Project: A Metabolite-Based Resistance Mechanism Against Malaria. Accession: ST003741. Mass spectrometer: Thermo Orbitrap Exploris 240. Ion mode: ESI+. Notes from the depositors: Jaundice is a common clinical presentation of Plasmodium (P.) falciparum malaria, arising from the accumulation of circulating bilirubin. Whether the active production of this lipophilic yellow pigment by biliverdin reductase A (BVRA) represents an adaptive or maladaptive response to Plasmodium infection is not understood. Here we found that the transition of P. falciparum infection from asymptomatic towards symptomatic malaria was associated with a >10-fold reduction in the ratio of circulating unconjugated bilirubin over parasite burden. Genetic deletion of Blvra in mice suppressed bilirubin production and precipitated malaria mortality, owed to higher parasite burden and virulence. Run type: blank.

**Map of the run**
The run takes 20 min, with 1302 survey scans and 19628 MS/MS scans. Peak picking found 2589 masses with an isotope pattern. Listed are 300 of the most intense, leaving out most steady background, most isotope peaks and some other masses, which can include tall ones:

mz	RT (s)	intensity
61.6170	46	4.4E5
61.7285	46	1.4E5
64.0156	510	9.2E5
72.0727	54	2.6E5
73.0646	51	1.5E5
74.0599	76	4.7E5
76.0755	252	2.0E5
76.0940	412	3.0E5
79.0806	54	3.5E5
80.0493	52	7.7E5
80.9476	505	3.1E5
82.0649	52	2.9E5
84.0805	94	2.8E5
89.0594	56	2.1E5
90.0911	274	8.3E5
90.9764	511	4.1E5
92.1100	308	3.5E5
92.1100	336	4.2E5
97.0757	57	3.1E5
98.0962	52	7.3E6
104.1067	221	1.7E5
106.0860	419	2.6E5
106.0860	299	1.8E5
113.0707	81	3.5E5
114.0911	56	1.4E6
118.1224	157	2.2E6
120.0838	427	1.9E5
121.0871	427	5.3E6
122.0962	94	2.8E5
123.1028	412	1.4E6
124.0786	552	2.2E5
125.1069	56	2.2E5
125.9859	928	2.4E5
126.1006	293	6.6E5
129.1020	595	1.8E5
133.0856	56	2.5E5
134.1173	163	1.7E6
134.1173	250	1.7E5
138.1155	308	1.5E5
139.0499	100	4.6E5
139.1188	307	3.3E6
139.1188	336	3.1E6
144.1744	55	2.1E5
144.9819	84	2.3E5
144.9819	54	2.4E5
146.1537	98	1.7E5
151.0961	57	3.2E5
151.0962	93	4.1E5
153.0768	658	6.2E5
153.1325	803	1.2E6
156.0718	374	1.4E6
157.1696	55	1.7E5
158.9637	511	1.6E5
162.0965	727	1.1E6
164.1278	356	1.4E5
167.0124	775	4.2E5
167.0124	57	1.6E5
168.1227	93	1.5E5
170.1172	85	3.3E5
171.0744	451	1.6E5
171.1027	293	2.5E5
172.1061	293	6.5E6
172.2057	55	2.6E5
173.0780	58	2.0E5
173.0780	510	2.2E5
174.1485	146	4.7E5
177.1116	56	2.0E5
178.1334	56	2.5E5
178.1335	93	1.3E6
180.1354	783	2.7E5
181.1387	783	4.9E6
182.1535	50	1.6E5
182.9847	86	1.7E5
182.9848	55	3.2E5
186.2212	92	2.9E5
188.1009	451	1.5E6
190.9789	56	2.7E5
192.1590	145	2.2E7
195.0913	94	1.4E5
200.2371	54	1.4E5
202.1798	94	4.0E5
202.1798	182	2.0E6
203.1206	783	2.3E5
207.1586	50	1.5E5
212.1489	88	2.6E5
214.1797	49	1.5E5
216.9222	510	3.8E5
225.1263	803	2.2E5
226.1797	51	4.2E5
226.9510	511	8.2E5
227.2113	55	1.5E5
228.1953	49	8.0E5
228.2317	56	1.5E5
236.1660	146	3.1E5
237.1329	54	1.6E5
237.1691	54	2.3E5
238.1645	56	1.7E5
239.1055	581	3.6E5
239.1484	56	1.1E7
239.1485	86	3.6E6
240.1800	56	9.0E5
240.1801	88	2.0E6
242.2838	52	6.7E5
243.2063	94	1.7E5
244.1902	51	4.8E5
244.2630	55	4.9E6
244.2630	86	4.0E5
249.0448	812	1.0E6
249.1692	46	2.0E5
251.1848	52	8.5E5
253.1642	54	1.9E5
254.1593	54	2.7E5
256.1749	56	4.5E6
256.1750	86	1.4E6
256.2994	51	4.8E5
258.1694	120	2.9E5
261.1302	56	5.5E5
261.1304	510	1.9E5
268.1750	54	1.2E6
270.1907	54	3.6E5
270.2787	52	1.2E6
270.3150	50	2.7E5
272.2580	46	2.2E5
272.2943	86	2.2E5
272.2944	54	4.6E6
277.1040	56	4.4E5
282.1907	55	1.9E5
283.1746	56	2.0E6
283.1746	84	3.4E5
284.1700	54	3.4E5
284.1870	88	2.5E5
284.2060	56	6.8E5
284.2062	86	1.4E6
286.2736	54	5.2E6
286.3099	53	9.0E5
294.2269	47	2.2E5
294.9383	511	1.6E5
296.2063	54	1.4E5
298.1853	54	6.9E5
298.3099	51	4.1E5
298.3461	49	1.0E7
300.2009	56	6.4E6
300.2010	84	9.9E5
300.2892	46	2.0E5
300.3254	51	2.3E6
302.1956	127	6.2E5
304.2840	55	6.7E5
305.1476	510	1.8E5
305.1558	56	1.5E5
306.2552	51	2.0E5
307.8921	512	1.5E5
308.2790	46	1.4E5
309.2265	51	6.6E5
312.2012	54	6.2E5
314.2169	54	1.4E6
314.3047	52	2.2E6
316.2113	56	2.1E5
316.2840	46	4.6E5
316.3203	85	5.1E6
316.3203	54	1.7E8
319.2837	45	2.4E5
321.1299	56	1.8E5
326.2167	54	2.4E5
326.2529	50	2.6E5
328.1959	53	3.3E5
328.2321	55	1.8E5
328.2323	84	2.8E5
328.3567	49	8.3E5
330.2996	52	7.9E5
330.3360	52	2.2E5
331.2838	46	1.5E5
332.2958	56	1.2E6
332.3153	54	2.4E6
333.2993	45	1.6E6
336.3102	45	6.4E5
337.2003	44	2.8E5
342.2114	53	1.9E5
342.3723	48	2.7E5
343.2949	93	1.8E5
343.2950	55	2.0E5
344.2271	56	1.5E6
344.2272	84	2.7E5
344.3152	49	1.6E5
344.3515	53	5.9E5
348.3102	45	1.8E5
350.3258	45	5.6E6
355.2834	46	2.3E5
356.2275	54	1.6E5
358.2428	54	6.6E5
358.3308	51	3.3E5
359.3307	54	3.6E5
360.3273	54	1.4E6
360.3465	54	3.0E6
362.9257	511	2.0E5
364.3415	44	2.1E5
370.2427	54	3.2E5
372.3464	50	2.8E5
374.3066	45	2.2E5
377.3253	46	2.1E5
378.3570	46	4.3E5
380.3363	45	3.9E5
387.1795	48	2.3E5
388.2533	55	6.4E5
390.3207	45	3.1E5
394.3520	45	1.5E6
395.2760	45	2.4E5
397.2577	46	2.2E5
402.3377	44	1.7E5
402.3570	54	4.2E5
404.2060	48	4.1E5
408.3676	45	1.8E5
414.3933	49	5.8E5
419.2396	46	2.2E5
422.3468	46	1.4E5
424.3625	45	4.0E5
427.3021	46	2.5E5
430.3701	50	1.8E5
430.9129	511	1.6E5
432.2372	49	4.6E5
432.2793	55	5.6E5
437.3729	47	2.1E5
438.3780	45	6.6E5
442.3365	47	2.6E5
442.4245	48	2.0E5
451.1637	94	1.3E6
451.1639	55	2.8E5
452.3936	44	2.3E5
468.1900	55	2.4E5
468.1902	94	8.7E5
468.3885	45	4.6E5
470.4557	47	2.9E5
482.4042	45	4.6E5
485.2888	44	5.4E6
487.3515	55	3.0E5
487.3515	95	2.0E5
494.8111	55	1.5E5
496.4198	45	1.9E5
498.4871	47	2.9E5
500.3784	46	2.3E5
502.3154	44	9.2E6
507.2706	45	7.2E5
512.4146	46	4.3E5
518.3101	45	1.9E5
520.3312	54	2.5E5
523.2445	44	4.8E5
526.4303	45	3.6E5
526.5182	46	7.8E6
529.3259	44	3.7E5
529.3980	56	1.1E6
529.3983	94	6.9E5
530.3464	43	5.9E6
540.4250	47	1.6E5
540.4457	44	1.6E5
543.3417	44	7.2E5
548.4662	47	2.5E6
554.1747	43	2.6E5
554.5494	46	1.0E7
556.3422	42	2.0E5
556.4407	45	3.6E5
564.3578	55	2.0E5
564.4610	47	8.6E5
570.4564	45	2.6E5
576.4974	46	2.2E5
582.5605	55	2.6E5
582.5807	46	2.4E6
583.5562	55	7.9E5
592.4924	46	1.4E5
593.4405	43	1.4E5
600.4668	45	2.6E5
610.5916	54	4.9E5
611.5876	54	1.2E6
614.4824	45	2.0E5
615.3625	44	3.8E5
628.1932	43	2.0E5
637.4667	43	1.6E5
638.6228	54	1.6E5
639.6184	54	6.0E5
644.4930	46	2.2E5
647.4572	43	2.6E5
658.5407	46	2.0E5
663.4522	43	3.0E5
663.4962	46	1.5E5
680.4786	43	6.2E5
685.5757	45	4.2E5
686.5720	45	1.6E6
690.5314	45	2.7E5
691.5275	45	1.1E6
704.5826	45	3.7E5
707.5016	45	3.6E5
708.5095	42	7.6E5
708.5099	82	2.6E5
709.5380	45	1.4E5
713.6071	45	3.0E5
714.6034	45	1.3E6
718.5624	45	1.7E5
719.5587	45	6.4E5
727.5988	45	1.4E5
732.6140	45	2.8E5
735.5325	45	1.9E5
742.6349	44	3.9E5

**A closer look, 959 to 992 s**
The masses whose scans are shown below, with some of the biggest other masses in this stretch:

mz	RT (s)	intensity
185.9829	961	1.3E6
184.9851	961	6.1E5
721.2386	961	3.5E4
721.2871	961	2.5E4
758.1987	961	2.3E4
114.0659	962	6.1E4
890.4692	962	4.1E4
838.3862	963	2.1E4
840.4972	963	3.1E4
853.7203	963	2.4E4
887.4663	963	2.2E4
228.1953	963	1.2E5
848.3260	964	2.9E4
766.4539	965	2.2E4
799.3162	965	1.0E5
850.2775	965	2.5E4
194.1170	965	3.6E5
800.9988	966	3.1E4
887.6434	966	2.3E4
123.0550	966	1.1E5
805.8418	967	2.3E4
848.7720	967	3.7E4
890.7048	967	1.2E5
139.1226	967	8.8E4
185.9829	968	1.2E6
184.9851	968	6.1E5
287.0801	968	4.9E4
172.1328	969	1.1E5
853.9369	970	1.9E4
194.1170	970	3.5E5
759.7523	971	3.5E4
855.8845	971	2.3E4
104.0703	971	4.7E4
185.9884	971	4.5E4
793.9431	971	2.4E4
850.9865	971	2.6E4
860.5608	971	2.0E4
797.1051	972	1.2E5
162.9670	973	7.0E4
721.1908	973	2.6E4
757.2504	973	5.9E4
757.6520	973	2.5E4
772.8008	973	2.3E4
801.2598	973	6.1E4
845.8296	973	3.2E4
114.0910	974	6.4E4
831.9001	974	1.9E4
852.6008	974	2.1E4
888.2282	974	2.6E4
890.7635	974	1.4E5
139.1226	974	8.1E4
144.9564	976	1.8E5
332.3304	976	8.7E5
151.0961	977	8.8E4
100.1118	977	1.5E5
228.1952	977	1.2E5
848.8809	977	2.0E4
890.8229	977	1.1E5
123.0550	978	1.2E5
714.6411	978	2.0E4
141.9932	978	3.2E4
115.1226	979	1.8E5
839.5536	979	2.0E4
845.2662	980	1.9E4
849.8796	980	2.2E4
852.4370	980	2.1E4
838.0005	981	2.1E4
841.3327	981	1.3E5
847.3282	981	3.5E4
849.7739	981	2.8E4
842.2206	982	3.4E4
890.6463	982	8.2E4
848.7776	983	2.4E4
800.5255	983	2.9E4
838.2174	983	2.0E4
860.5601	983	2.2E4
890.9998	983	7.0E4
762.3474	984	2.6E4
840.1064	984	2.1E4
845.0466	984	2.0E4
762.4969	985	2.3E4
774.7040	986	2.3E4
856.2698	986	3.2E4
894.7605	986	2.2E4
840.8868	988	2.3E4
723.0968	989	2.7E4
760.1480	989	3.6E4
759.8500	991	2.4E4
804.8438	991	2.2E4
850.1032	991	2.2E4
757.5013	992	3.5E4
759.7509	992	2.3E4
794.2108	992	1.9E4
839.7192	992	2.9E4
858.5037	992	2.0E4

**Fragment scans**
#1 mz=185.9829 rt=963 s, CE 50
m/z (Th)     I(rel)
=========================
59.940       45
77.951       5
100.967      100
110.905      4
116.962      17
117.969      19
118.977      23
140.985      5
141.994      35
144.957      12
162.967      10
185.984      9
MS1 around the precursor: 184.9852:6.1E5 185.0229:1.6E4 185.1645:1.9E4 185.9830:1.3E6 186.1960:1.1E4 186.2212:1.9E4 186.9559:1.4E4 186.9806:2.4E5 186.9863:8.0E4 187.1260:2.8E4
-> Likely inorganic or metal-containing ion. Confidence 0.80.

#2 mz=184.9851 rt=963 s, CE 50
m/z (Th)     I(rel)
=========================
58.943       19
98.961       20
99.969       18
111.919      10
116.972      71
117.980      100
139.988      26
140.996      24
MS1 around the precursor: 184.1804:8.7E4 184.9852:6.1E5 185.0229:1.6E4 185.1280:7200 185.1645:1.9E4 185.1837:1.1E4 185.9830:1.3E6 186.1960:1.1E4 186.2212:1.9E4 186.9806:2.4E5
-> Likely inorganic or metal-containing ion. Confidence 0.80.

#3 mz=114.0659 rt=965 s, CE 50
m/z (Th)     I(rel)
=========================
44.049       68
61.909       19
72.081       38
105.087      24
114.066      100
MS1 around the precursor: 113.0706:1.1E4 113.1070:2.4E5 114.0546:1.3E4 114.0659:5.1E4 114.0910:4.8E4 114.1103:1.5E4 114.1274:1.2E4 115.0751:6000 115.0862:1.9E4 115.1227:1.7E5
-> The ion is C4H8N3O+. This scan alone may not settle the call. The spectrum may be mixed.

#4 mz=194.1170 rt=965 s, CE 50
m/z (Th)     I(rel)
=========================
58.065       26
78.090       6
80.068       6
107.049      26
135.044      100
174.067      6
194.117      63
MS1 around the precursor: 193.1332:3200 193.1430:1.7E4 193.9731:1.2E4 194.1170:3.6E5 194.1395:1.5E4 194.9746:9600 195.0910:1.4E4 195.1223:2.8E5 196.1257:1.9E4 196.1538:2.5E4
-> Losses from the precursor: C3H9N to 135.044.

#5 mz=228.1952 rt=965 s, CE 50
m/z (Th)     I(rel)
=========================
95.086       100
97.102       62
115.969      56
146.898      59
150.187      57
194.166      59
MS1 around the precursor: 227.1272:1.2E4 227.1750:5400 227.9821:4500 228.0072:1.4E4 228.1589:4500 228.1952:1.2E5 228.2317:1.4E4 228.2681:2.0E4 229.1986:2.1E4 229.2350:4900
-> Best ion formula, uncertain: C13H26NO2+. Confidence 0.82.
Peaks:
m/z 97.102 C7H13+
m/z 95.086 C7H11+

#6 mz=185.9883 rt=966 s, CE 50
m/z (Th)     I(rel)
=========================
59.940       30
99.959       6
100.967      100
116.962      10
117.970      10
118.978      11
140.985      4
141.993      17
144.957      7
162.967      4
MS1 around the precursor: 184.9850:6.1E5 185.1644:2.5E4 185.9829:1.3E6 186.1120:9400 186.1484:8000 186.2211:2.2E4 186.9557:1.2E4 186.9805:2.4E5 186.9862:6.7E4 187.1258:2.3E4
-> Likely inorganic or metal-containing ion. Confidence 0.80. The spectrum may be mixed.

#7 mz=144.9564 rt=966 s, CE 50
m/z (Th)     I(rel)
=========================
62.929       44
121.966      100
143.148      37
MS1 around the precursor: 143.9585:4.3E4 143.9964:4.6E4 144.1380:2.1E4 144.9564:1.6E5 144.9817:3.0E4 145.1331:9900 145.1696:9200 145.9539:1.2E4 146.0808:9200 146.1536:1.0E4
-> Likely inorganic or metal-containing ion. This scan alone may not settle the call. Confidence 0.78.

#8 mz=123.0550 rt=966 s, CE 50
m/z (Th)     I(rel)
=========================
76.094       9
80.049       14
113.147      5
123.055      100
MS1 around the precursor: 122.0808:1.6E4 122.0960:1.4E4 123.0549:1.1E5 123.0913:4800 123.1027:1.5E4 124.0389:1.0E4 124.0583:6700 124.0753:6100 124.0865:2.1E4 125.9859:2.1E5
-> Ion C6H7N2O+, likely [M+H]+ of C6H6N2O; structure open. Confidence 0.78.
Peaks:
m/z 123.055 precursor
m/z 80.049 C5H6N+ (loss of HNCO)
Structure candidates for C6H6N2O [M+H]+, most likely first:
Nicotinamide, NC(=O)c1cccnc1, p=0.32
Isonicotinamide, NC(=O)c1ccncc1, p=0.08
4H-pyrrolo[1,2-e][1,2,5]oxadiazine, C1=NOc2cccn2C1, p=0.05
something else, p=0.55

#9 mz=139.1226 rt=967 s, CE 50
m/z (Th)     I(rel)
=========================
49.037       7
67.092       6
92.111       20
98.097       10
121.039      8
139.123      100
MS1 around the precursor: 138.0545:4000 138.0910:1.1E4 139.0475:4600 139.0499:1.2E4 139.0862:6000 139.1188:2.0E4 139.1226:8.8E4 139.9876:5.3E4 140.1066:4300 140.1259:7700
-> The ion is C8H15N2+. This scan alone may not settle the call.

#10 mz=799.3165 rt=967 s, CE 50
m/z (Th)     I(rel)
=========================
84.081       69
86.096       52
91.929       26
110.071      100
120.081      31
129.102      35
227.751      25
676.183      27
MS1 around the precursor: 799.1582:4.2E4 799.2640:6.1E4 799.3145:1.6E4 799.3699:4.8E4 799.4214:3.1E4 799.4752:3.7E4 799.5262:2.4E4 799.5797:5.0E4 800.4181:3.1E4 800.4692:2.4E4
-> No confident match or formula. The spectrum may be mixed.

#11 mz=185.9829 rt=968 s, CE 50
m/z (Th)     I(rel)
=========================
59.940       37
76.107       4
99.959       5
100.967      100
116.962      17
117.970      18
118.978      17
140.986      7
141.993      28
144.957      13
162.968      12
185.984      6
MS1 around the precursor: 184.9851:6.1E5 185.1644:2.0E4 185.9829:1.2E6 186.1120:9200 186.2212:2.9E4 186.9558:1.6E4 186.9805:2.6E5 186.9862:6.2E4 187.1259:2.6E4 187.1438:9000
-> Likely inorganic or metal-containing ion. Confidence 0.80.

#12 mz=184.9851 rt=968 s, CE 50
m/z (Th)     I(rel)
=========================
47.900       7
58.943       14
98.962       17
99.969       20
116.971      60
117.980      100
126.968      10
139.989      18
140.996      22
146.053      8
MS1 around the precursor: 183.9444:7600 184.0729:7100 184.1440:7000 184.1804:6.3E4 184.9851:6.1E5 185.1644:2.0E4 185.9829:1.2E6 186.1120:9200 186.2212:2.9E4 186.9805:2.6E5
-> Likely inorganic or metal-containing ion. Confidence 0.80.

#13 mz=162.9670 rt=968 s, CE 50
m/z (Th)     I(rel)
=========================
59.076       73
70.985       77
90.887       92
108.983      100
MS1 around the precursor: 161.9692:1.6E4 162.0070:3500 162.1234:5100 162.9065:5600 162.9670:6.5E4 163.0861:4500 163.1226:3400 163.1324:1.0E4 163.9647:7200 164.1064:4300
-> Likely inorganic or metal-containing ion. Confidence 0.65.

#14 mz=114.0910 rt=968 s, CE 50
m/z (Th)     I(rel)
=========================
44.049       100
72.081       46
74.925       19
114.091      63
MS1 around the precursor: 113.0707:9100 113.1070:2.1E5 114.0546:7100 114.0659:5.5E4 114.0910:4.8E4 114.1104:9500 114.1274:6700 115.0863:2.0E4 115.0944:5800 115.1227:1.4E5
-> Ion C6H12NO+, likely [M+H]+ of C6H11NO; structure open. Confidence 0.72. The spectrum may be mixed.
Peaks:
m/z 114.091 precursor
m/z 72.081 C4H10N+ (loss of C2H2O)
m/z 44.049 C2H6N+ (loss of C4H6O)
Structure candidates for C6H11NO [M+H]+, most likely first:
1-(2,3-dimethylaziridin-1-yl)ethanone, CC(=O)N1C(C)C1C, p=0.09
1-(2,2-dimethylaziridin-1-yl)ethanone, CC(=O)N1CC1(C)C, p=0.05
N-acetylpyrrolidine, CC(=O)N1CCCC1, p=0.04
something else, p=0.82

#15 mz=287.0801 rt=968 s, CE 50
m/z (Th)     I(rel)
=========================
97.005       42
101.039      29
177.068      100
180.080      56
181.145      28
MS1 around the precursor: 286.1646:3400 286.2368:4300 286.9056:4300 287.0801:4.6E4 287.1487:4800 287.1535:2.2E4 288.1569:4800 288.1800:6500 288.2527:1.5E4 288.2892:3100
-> Best ion formula, uncertain: C9H21O6P2+. Confidence 0.62.
Peaks:
m/z 177.068 C7H14O3P+
m/z 101.039 C8H5+
m/z 97.005 CH6O3P+
Structure candidates for C9H20O6P2 [M+H]+, most likely first:
CCC1(COP(C)(=O)OC)COP(C)(=O)OC1, p=0.35
something else, p=0.65

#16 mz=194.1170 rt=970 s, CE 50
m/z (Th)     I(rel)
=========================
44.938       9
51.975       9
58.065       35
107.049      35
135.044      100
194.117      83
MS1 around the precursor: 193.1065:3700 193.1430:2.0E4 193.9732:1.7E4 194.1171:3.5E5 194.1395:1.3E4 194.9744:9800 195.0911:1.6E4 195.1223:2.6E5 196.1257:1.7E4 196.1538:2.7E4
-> Losses from the precursor: C3H9N to 135.044.

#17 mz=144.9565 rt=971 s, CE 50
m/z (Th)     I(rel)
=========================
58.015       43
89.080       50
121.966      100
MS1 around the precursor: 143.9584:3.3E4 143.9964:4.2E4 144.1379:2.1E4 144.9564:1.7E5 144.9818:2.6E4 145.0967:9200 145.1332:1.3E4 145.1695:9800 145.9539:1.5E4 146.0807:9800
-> Likely inorganic or metal-containing ion. This scan alone may not settle the call. Confidence 0.78.

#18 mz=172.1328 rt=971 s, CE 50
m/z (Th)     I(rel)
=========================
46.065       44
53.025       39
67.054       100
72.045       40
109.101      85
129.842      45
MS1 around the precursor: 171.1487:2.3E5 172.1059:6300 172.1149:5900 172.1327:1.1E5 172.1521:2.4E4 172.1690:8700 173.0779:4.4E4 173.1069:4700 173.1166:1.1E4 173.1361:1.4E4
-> Best ion formula, uncertain: C9H18NO2+. Confidence 0.89.
Peaks:
m/z 109.101 C8H13+ (loss of CH5NO2)
m/z 72.045 C3H6NO+
m/z 67.054 C5H7+
m/z 46.065 C2H8N+
Structure candidates for C9H17NO2 [M+H]+, most likely first:
1-Amino-4-ethylcyclohexanecarboxylic acid, CCC1CCC(N)(C(=O)O)CC1, p=0.15
gabapentin, NCC1(CC(=O)O)CCCCC1, p=0.03
something else, p=0.82

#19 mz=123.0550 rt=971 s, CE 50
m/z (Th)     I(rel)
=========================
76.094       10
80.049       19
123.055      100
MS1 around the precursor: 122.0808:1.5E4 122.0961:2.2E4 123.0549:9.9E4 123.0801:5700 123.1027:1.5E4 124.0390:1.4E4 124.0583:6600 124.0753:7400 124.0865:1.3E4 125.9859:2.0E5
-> Ion C6H7N2O+, likely [M+H]+ of C6H6N2O; structure open. This scan alone may not settle the call. Confidence 0.85.
Peaks:
m/z 123.055 precursor
m/z 80.049 C5H6N+ (loss of HNCO)
Structure candidates for C6H6N2O [M+H]+, most likely first:
Nicotinamide, NC(=O)c1cccnc1, p=0.45
Isonicotinamide, NC(=O)c1ccncc1, p=0.13
something else, p=0.42

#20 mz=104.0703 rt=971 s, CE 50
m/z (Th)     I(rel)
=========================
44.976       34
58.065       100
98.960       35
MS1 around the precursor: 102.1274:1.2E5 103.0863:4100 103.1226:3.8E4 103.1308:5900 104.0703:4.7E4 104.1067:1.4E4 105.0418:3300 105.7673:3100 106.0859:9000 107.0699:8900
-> Ion C4H10NO2+, likely [M+H]+ of C4H9NO2; structure open. Confidence 0.74.
Peaks:
m/z 58.065 C3H8N+ (loss of CH2O2)
Structure candidates for C4H9NO2 [M+H]+, most likely first:
Dimethylglycine, CN(C)CC(=O)O, p=0.26
N-Ethylglycine, CCNCC(=O)O, p=0.06
Methyl L-alaninate, COC(=O)C(C)N, p=0.04
something else, p=0.64

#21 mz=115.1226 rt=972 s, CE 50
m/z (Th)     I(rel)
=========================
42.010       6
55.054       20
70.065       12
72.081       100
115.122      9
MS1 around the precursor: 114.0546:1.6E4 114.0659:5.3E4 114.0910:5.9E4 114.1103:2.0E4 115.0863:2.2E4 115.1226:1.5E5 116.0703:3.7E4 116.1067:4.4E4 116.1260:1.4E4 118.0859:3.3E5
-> Ion C6H15N2+, likely [M+H]+ of C6H14N2; structure open. Confidence 0.74.
Peaks:
m/z 115.122 precursor
m/z 72.081 C4H10N+ (loss of C2H5N)
m/z 70.065 C4H8N+ (loss of C2H7N)
m/z 55.054 C4H7+ (loss of C2H8N2)
Structure candidates for C6H14N2 [M+H]+, most likely first:
2,4,5-trimethylimidazolidine, CC1NC(C)C(C)N1, p=0.05
2-methyl-1,3-diazepane, CC1NCCCCN1, p=0.04
N'-ethenylbutane-1,4-diamine, C=CNCCCCN, p=0.04
2-(aziridin-1-yl)-2-methylpropan-1-amine, CC(C)(CN)N1CC1, p=0.03
something else, p=0.84

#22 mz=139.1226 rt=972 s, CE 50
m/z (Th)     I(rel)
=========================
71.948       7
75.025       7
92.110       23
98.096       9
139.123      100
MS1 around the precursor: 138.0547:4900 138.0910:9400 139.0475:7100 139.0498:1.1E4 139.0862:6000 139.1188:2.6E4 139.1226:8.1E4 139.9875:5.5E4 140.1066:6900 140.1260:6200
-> The ion is C8H15N2+. This scan alone may not settle the call.

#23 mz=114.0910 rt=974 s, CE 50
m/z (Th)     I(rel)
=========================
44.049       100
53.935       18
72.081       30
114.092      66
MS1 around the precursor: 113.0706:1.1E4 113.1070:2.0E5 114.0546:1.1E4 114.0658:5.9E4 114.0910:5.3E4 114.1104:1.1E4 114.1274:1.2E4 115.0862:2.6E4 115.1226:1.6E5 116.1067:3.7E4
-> Ion C6H12NO+, likely [M+H]+ of C6H11NO; structure open. Confidence 0.75. The spectrum may be mixed.
Peaks:
m/z 114.092 precursor
m/z 72.081 C4H10N+ (loss of C2H2O)
m/z 44.049 C2H6N+ (loss of C4H6O)

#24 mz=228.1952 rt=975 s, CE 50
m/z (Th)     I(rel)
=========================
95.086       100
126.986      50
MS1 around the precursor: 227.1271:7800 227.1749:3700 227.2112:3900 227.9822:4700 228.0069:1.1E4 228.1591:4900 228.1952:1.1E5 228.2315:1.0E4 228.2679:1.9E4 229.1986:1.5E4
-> The ion is C13H26NO2+. This scan alone may not settle the call. Confidence 0.97.
Peaks:
m/z 95.086 C7H11+

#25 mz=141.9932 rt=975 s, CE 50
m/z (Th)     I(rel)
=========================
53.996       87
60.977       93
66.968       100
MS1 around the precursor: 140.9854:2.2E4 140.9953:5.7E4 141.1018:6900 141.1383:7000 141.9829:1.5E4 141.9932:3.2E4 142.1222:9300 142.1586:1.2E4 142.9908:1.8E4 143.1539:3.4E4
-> Likely inorganic or metal-containing ion. This scan alone may not settle the call. Confidence 0.78. The spectrum may be mixed.

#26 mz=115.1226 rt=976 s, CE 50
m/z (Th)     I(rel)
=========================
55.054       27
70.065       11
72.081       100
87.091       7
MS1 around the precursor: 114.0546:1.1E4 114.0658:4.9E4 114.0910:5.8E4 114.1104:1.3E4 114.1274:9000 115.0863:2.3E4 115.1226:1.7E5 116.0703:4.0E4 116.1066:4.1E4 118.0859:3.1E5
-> Ion C6H15N2+, likely [M+H]+ of C6H14N2; structure open. Confidence 0.74.
Peaks:
m/z 87.091 C4H11N2+ (loss of C2H4)
m/z 72.081 C4H10N+ (loss of C2H5N)
m/z 70.065 C4H8N+ (loss of C2H7N)
m/z 55.054 C4H7+ (loss of C2H8N2)
Structure candidates for C6H14N2 [M+H]+, most likely first:
2,4,5-trimethylimidazolidine, CC1NC(C)C(C)N1, p=0.05
2-methyl-1,3-diazepane, CC1NCCCCN1, p=0.04
N'-ethenylbutane-1,4-diamine, C=CNCCCCN, p=0.04
2-(aziridin-1-yl)-2-methylpropan-1-amine, CC(C)(CN)N1CC1, p=0.03
something else, p=0.84

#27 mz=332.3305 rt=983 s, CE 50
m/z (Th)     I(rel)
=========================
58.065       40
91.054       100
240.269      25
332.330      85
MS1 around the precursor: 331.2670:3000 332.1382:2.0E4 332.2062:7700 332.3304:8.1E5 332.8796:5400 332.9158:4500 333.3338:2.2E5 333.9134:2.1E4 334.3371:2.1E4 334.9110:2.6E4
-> The ion is C23H42N+. Confidence 1.00. Likely class: Benzene and substituted derivatives.
Peaks:
m/z 332.330 precursor
m/z 240.269 C16H34N+ (loss of C7H8)
m/z 91.054 C7H7+
m/z 58.065 C3H8N+

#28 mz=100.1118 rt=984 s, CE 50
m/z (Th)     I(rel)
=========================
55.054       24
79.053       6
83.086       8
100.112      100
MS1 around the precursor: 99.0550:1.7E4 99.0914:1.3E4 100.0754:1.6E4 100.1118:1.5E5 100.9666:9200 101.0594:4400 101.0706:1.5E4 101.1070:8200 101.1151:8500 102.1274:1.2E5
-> The ion is C6H14N+. Confidence 1.00.
Peaks:
m/z 100.112 precursor
m/z 83.086 C6H11+ (loss of NH3)
m/z 55.054 C4H7+ (loss of C2H7N)

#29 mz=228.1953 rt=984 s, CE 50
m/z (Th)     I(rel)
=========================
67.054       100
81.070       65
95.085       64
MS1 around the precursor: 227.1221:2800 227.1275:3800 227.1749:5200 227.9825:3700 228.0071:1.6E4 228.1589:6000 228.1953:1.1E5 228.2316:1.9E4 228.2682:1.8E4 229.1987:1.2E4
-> The ion is C13H26NO2+. Confidence 1.00.
Peaks:
m/z 95.085 C7H11+
m/z 81.070 C6H9+
m/z 67.054 C5H7+

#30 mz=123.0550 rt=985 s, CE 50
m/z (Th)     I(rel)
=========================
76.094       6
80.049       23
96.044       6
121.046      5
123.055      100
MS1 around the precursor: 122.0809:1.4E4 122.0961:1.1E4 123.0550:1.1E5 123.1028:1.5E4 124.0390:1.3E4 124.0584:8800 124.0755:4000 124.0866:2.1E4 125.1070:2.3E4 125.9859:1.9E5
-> Ion C6H7N2O+, likely [M+H]+ of C6H6N2O; structure open. Confidence 0.96.
Peaks:
m/z 123.055 precursor
m/z 96.044 C5H6NO+ (loss of HCN)
m/z 80.049 C5H6N+ (loss of HNCO)

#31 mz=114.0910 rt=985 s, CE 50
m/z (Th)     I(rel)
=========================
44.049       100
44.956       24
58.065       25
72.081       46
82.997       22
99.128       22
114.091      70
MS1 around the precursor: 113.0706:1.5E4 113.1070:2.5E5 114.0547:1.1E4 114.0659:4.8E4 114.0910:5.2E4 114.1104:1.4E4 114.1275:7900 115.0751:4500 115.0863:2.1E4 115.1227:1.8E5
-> The ion is C6H12NO+. Confidence 0.97.
Peaks:
m/z 114.091 precursor
m/z 72.081 C4H10N+ (loss of C2H2O)
m/z 58.065 C3H8N+ (loss of C3H4O)
m/z 44.049 C2H6N+ (loss of C4H6O)

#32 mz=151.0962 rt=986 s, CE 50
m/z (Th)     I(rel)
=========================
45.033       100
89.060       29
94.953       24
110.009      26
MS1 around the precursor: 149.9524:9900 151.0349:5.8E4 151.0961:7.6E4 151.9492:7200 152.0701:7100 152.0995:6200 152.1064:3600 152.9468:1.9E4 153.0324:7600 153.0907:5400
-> Ion C6H15O4+, likely [M+H]+ of C6H14O4; structure open. Confidence 0.91.
Peaks:
m/z 89.060 C4H9O2+ (loss of C2H6O2)
m/z 45.033 C2H5O+
Structure candidates for C6H14O4 [M+H]+, most likely first:
Triethylene glycol, OCCOCCOCCO, p=0.30
something else, p=0.70

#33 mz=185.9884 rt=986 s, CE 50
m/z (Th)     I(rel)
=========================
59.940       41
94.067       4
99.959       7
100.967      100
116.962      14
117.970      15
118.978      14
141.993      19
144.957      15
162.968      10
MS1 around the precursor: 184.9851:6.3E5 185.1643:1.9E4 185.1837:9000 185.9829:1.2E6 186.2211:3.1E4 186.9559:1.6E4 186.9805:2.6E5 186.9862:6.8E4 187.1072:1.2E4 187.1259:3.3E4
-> Likely inorganic or metal-containing ion. Confidence 0.80. The spectrum may be mixed.

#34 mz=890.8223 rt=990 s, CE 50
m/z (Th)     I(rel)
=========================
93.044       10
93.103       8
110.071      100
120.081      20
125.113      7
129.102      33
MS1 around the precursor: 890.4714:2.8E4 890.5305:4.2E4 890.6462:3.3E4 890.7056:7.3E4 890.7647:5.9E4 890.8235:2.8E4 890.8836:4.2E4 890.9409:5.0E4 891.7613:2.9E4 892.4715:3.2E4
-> No annotation. The spectrum may be mixed.

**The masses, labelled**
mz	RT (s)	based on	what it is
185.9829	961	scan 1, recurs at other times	probably an inorganic or metal-containing ion (perhaps background, or a peak's tail)
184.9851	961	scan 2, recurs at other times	probably an inorganic or metal-containing ion (perhaps background, or a peak's tail)
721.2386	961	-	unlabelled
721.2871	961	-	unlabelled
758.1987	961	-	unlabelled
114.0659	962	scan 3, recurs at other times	probably C4H8N3O+ (the spectrum may be mixed) (perhaps background, or a peak's tail)
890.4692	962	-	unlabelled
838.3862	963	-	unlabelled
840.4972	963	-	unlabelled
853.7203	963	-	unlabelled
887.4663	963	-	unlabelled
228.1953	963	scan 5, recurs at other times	tentatively C13H26NO2+ (perhaps background, or a peak's tail)
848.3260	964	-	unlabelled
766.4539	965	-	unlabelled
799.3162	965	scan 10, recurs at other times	unlabelled (perhaps background, or a peak's tail)
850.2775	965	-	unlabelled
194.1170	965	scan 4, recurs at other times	unlabelled (perhaps background, or a peak's tail)
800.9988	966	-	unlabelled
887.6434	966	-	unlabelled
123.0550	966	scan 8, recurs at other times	probably C6H6N2O [M+H]+ (perhaps background, or a peak's tail)
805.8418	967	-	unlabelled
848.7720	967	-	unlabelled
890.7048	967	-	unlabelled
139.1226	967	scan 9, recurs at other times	probably C8H15N2+ (perhaps background, or a peak's tail)
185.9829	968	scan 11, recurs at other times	probably an inorganic or metal-containing ion (perhaps background, or a peak's tail)
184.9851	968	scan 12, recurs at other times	probably an inorganic or metal-containing ion (perhaps background, or a peak's tail)
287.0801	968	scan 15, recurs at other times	tentatively C9H21O6P2+ (perhaps background, or a peak's tail)
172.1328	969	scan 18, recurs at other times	tentatively C9H18NO2+ (perhaps background, or a peak's tail)
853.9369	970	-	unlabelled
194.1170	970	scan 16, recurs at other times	unlabelled (perhaps background, or a peak's tail)
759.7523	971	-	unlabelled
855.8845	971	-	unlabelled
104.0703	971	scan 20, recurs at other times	probably C4H9NO2 [M+H]+ (perhaps background, or a peak's tail)
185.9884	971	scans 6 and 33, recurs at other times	probably an inorganic or metal-containing ion (perhaps background, or a peak's tail)
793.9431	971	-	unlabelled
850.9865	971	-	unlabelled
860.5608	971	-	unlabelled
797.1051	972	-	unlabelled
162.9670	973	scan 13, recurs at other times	probably an inorganic or metal-containing ion (perhaps background, or a peak's tail)
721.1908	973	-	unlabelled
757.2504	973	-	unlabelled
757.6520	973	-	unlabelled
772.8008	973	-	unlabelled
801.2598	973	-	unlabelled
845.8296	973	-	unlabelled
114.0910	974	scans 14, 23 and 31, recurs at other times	probably C6H11NO [M+H]+ (the spectrum may be mixed) (perhaps background, or a peak's tail)
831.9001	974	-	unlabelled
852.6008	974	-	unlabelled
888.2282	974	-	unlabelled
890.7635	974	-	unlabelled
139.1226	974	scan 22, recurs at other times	probably C8H15N2+ (perhaps background, or a peak's tail)
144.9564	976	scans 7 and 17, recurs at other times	probably an inorganic or metal-containing ion (perhaps background, or a peak's tail)
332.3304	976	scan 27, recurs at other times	C23H42N+ (perhaps background, or a peak's tail)
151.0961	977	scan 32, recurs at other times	probably C6H14O4 [M+H]+ (perhaps background, or a peak's tail)
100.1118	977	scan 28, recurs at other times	C6H14N+ (perhaps background, or a peak's tail)
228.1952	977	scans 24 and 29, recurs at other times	probably C13H26NO2+ (perhaps background, or a peak's tail)
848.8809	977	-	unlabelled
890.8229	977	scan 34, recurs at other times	unlabelled (perhaps background, or a peak's tail)
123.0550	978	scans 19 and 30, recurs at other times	probably C6H6N2O [M+H]+ (perhaps background, or a peak's tail)
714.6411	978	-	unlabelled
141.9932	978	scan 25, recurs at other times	probably an inorganic or metal-containing ion (perhaps background, or a peak's tail)
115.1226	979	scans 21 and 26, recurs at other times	probably C6H14N2 [M+H]+ (perhaps background, or a peak's tail)
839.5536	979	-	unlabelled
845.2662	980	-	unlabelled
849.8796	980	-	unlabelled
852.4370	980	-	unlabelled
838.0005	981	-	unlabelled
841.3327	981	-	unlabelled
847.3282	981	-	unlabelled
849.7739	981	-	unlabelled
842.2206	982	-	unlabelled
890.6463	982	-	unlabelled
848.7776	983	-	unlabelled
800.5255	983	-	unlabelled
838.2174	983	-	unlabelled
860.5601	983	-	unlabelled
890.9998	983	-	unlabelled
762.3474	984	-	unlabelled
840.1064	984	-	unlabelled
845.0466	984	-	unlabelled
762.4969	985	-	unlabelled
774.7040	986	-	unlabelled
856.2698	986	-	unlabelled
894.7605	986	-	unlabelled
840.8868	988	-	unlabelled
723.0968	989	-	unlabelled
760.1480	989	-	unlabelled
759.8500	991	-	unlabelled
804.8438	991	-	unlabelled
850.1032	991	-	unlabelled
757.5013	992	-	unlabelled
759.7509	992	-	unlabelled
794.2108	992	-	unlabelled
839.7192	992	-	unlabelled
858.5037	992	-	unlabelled